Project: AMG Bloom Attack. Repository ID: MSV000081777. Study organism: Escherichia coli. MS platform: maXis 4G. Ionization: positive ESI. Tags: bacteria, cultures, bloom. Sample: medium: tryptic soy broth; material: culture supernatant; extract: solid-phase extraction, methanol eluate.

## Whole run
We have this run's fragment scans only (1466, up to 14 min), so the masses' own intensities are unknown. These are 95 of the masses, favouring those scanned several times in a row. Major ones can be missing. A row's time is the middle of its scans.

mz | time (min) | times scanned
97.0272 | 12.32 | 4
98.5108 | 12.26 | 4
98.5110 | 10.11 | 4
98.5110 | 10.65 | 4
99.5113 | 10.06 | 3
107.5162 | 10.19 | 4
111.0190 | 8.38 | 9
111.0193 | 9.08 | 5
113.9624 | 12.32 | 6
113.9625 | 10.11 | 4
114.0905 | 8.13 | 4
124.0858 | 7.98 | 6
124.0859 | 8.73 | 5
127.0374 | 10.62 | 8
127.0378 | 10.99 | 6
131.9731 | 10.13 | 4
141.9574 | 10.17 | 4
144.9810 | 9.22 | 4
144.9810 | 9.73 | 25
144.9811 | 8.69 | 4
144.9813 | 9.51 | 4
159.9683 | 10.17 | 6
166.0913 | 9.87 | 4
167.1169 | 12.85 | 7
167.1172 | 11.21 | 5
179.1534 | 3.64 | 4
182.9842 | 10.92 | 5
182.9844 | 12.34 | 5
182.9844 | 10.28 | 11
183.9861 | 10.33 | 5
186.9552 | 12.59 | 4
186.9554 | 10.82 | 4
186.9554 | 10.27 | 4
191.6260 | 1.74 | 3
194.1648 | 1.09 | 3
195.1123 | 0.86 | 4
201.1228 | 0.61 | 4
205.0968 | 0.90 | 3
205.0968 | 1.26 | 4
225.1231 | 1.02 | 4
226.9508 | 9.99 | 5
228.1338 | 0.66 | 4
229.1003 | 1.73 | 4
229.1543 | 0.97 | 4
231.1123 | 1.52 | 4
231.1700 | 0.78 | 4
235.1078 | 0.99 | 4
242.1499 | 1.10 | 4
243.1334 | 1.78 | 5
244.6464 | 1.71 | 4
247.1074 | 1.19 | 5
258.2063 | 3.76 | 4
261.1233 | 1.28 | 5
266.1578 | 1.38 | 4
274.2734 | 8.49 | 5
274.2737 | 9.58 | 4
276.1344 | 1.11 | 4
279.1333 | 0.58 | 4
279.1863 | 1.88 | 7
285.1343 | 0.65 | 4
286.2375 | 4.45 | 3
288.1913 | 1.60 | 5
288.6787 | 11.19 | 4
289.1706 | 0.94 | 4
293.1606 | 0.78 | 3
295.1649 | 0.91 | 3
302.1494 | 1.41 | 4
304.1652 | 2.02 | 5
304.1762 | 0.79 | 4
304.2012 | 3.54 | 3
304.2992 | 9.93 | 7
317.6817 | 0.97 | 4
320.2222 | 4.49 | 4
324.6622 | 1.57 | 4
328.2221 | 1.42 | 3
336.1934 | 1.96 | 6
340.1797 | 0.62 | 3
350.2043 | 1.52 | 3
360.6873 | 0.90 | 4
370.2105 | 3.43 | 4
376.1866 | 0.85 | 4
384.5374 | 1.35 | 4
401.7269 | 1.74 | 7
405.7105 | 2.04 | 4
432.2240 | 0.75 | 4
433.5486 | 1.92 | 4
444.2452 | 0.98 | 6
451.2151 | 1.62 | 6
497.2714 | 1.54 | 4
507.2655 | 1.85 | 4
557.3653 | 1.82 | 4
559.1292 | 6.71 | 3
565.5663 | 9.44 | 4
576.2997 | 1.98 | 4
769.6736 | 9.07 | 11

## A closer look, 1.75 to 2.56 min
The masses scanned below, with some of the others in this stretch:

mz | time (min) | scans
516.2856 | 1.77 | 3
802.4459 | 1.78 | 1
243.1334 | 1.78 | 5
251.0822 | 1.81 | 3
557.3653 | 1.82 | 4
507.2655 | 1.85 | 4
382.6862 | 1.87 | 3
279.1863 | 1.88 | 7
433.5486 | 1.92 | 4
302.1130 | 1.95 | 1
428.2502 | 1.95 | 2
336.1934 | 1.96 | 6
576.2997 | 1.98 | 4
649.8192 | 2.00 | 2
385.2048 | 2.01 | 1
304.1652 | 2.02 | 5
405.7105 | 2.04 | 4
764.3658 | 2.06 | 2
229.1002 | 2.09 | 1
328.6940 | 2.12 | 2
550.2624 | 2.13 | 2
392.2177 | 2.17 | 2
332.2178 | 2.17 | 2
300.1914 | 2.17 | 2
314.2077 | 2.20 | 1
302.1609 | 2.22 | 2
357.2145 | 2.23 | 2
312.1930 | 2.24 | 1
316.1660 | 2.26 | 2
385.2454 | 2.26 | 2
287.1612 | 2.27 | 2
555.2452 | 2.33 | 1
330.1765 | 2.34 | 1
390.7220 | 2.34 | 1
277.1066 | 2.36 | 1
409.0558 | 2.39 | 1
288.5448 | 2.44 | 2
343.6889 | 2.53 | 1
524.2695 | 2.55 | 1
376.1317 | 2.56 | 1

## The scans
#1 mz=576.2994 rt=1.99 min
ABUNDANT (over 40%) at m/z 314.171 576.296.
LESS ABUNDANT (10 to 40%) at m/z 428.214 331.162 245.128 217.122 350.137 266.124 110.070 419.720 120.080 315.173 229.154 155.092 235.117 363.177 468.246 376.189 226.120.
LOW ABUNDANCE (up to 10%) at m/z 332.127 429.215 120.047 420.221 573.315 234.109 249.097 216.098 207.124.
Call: Fragments with one fitting formula: 120.080 C8H10N+, 110.070 C5H8N3+. No formula scored well. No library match.

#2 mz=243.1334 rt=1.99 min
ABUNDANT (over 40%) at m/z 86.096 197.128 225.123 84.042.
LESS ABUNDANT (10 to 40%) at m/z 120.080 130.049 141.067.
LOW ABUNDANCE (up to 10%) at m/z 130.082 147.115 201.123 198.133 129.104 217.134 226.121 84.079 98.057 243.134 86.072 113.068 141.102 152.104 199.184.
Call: The ion is C11H19N2O4+. A better scan would help confirm this.

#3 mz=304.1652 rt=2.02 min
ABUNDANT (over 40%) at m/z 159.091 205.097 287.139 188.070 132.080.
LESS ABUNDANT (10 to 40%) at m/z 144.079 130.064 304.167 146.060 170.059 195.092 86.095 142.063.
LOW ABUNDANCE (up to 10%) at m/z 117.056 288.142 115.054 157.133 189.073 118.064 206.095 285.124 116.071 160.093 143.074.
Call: [M+H]+ of C16H21N3O3; a weak lead is tryptophylvaline, CC(C)C(NC(=O)C(N)Cc1c[nH]c2ccccc12)C(=O)O or something close to it. Confidence 0.57. Class: Carboxylic acids and derivatives.
Peak assignments: 206.095: C15H12N+; 205.097: C11H13N2O2+ loss of C5H9NO; 170.059: C11H8NO+; 159.091: C10H11N2+; 157.133: C8H17N2O+; 146.060: C9H8NO+; 144.079: C10H10N+; 142.063: C10H8N+; 132.080: C9H10N+; 130.064: C9H8N+; 118.064: C8H8N+; 115.054: C9H7+; 86.095: C5H12N+

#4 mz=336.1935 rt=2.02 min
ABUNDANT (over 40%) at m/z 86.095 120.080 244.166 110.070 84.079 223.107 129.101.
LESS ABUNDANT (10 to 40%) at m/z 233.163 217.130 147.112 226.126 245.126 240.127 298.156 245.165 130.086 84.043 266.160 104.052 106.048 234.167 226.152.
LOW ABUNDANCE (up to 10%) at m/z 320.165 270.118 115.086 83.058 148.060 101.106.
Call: Fragments with one fitting formula: 147.112 C6H15N2O2+, 130.086 C6H12NO2+, 120.080 C8H10N+, 115.086 C5H11N2O+, 110.070 C5H8N3+, 101.106 C5H13N2+, 86.095 C5H12N+, 84.043 C4H6NO+. Ranked ion formulas (unconfirmed): C14H30N3O4S+, score 0.11. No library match.

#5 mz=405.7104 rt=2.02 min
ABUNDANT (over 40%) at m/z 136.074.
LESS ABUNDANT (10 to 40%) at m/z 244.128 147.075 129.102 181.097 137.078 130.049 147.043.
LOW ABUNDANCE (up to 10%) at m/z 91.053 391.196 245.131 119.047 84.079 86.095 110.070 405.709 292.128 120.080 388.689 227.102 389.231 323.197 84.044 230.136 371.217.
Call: Fragments with one fitting formula: 147.075 C5H11N2O3+, 130.049 C5H8NO3+, 129.102 C6H13N2O+, 120.080 C8H10N+, 110.070 C5H8N3+, 91.053 C7H7+, 86.095 C5H12N+. No formula scored well. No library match.

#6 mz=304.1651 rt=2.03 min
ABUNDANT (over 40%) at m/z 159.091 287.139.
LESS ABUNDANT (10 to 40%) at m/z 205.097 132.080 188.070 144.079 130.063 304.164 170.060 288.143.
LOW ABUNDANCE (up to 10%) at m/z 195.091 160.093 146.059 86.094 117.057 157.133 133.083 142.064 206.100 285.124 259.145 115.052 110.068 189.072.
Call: [M+H]+ of C16H21N3O3; a weak lead is tryptophylvaline, CC(C)C(NC(=O)C(N)Cc1c[nH]c2ccccc12)C(=O)O or something close to it. Confidence 0.57.
Peak assignments: 304.164: C16H22N3O3+ precursor; 195.091: C13H11N2+; 188.070: C11H10NO2+; 170.060: C11H8NO+; 159.091: C10H11N2+; 157.133: C8H17N2O+; 146.059: C9H8NO+; 144.079: C10H10N+; 142.064: C10H8N+; 132.080: C9H10N+

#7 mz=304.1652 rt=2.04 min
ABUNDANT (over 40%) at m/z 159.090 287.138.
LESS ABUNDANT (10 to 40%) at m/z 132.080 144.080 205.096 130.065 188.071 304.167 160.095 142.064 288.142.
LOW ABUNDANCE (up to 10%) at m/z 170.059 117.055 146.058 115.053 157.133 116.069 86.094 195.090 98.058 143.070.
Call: [M+H]+ of C16H21N3O3; a weak lead is tryptophylvaline, CC(C)C(NC(=O)C(N)Cc1c[nH]c2ccccc12)C(=O)O or something close to it. Confidence 0.57. Class: Carboxylic acids and derivatives.
Peak assignments: 287.138: C16H19N2O3+ loss of NH3; 205.096: C11H13N2O2+ loss of C5H9NO; 195.090: C13H11N2+; 170.059: C11H8NO+; 159.090: C10H11N2+; 157.133: C8H17N2O+; 144.080: C10H10N+; 142.064: C10H8N+; 132.080: C9H10N+; 130.065: C9H8N+; 116.069: C5H10NO2+; 115.053: C9H7+

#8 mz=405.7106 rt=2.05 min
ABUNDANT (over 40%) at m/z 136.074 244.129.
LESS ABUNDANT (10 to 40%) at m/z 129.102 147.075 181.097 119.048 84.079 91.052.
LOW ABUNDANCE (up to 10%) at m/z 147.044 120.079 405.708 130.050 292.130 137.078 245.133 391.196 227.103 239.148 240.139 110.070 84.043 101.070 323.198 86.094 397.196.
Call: Fragments with one fitting formula: 147.075 C5H11N2O3+, 130.050 C5H8NO3+, 129.102 C6H13N2O+, 120.079 C8H10N+, 110.070 C5H8N3+, 84.079 C5H10N+, 84.043 C4H6NO+. No formula scored well. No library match.

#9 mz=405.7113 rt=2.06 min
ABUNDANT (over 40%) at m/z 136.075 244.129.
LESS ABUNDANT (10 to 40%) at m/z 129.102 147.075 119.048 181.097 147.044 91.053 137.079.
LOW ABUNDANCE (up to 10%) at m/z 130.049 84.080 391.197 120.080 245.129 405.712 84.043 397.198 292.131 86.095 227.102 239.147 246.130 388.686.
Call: Fragments with one fitting formula: 136.075 C8H10NO+, 130.049 C5H8NO3+, 129.102 C6H13N2O+, 120.080 C8H10N+, 91.053 C7H7+, 84.080 C5H10N+, 84.043 C4H6NO+. No formula scored well. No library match.

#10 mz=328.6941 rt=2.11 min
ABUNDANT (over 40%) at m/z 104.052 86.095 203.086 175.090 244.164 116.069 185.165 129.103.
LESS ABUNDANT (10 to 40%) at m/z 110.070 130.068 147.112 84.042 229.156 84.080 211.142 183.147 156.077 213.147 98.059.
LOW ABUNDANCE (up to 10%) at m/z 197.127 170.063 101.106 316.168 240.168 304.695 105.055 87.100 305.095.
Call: Fragments with one fitting formula: 116.069 C5H10NO2+, 110.070 C5H8N3+, 101.106 C5H13N2+, 86.095 C5H12N+, 84.080 C5H10N+. No formula scored well. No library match.

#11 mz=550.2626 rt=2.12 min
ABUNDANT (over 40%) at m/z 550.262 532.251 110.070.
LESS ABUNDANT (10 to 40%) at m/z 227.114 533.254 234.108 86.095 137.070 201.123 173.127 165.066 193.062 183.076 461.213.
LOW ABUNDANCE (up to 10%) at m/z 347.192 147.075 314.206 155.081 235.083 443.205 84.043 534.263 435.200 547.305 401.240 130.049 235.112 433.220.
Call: Neutral losses: H2O to 532.251. Fragments with one fitting formula: 147.075 C5H11N2O3+, 110.070 C5H8N3+, 86.095 C5H12N+, 84.043 C4H6NO+. No formula scored well. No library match.

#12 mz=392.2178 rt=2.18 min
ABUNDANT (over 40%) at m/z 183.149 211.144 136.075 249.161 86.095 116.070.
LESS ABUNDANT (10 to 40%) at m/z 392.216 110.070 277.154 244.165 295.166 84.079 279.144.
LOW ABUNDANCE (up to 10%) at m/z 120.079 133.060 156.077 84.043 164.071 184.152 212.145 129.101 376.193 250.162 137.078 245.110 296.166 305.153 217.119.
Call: [M+H]+ of C20H29N3O5; a weak lead is Pro-Leu-Tyr, CC(C)CC(NC(=O)C1CCCN1)C(=O)NC(Cc1ccc(O)cc1)C(=O)O or something close to it. Confidence 0.51.
Candidates for C20H29N3O5 [M+H]+, with the chance of each: 0.13 Pro-Leu-Tyr, CC(C)CC(NC(=O)C1CCCN1)C(=O)NC(Cc1ccc(O)cc1)C(=O)O; 0.07 Pro-Ile-Tyr, CCC(C)C(NC(=O)C1CCCN1)C(=O)NC(Cc1ccc(O)cc1)C(=O)O; 0.80 none of these
Peak assignments: 392.216: C20H30N3O5+ precursor; 295.166: C18H21N3O+•; 279.144: C15H21NO4+•; 277.154: C15H21N2O3+; 249.161: C19H21+; 245.110: C10H17N2O5+; 211.144: C11H19N2O2+; 183.149: C10H19N2O+; 136.075: C8H10NO+; 133.060: C4H9N2O3+; 129.101: C6H13N2O+; 120.079: C8H10N+; 116.070: C5H10NO2+; 110.070: C5H8N3+; 86.095: C5H12N+; 84.043: C4H6NO+

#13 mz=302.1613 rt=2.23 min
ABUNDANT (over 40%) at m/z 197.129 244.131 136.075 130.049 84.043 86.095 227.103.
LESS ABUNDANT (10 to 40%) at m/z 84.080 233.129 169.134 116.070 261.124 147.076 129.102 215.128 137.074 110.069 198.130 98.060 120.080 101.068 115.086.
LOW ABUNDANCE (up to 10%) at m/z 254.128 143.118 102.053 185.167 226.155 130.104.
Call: Fragments with one fitting formula: 129.102 C6H13N2O+, 120.080 C8H10N+, 116.070 C5H10NO2+, 115.086 C5H11N2O+, 102.053 C4H8NO2+, 98.060 C5H8NO+, 86.095 C5H12N+, 84.080 C5H10N+, 84.043 C4H6NO+. No formula scored well. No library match.

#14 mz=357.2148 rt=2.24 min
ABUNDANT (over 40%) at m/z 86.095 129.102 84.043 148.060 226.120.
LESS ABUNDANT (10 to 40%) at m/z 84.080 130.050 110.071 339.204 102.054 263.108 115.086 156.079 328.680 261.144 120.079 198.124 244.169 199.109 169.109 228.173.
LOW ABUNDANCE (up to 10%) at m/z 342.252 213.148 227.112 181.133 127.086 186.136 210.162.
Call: Ion C16H29N4O5+, likely [M+H]+ of C16H28N4O5; structure open. Confidence 0.83.
Peak assignments: 261.144: C11H21N2O5+ loss of C5H8N2; 227.112: C9H15N4O3+; 226.120: C15H16NO+; 213.148: C12H21O3+; 199.109: C14H15O+; 181.133: C10H17N2O+; 156.079: C11H10N+; 148.060: C5H10NO4+; 129.102: C6H13N2O+; 127.086: C6H11N2O+; 120.079: C8H10N+; 115.086: C5H11N2O+; 110.071: C5H8N3+; 102.054: C4H8NO2+; 86.095: C5H12N+; 84.080: C5H10N+; 84.043: C4H6NO+

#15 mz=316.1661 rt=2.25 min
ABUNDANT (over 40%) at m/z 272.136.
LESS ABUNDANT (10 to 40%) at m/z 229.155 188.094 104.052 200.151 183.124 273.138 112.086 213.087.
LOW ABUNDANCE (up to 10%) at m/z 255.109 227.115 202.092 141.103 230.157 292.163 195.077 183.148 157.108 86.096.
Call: Ranked ion formulas (unconfirmed): C17H22N3O3+, score 0.08. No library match.

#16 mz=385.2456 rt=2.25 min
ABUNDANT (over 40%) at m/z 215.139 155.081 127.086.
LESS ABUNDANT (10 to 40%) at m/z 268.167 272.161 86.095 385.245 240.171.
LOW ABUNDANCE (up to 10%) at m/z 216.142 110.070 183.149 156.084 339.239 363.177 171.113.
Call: Ion C18H33N4O5+, likely [M+H]+ of C18H32N4O5; structure open. Confidence 0.96. Class: Polypeptides.
Candidates for C18H32N4O5 [M+H]+, with the chance of each: 0.11 CCC(C)C(N)C(=O)NCC(=O)N1CCCC1C(=O)NC(C(=O)O)C(C)C (in silico); 0.11 CC(C)CC(N)C(=O)NCC(=O)N1CCCC1C(=O)NC(C(=O)O)C(C)C (in silico); 0.78 none of these
Peak assignments: 385.245: C18H33N4O5+ precursor; 183.149: C10H19N2O+; 127.086: C6H11N2O+; 110.070: C5H8N3+; 86.095: C5H12N+

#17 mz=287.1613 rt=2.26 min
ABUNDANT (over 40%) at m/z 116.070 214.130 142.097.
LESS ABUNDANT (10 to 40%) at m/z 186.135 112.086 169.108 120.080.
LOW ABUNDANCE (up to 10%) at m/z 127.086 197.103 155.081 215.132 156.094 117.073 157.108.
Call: Fragments with one fitting formula: 120.080 C8H10N+, 112.086 C5H10N3+. No formula scored well. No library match.

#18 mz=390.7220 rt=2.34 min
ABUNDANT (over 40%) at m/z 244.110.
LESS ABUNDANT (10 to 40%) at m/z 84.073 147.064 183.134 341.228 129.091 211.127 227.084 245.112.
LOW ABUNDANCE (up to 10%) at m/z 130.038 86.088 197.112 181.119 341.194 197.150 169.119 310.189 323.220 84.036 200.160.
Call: Fragments with one fitting formula: 130.038 C7H4N3+, 129.091 C7H13O2+. No formula scored well. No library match.

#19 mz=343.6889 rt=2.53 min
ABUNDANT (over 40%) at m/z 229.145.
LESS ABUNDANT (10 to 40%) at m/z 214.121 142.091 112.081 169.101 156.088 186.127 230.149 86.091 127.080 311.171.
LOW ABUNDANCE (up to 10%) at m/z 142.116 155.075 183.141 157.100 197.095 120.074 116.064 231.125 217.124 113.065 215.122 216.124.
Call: No formula scored well. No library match.

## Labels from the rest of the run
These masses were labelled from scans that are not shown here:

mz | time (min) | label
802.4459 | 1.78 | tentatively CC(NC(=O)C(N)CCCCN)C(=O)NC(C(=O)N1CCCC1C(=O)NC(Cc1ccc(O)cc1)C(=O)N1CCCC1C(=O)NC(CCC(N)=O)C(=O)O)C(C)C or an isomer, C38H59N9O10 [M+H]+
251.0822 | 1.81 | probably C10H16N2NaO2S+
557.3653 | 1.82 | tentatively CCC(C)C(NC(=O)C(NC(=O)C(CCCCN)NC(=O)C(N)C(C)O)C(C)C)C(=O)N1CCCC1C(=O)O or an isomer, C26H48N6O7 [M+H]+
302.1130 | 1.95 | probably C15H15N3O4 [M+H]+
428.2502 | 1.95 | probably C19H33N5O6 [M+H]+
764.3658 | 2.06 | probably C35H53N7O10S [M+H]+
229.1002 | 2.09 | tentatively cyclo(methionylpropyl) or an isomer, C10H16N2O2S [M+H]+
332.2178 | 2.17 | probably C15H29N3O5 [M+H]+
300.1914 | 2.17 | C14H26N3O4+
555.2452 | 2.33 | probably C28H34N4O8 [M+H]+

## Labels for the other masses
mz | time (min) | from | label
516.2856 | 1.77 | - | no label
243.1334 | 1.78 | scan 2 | probably C11H19N2O4+
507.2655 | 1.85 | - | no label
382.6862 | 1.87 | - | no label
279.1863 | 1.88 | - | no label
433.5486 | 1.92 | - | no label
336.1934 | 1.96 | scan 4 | no label
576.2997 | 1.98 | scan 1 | no label
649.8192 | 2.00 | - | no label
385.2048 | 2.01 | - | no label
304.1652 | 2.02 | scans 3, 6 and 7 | tentatively tryptophylvaline or an isomer, C16H21N3O3 [M+H]+
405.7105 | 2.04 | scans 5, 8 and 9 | no label
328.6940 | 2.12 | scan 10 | no label
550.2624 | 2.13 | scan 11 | no label
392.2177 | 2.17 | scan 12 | tentatively Pro-Leu-Tyr or an isomer, C20H29N3O5 [M+H]+
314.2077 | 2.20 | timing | probably [M+H-H2O]+ of the molecule that gives 332.2178 (C15H29N3O5)
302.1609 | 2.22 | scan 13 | no label
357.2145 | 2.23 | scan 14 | probably C16H28N4O5 [M+H]+
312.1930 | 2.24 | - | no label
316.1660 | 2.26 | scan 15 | no label
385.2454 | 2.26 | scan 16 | probably C18H32N4O5 [M+H]+
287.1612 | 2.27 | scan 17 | no label
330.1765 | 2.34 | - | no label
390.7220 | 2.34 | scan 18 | no label
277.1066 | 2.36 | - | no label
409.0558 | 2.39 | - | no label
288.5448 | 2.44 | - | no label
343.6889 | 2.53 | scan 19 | no label
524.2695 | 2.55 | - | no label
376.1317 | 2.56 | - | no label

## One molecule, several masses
- At 2.17 min, 2 masses probably come from one molecule, C15H29N3O5: 332.2178 [M+H]+ and 314.2077 [M+H-H2O]+.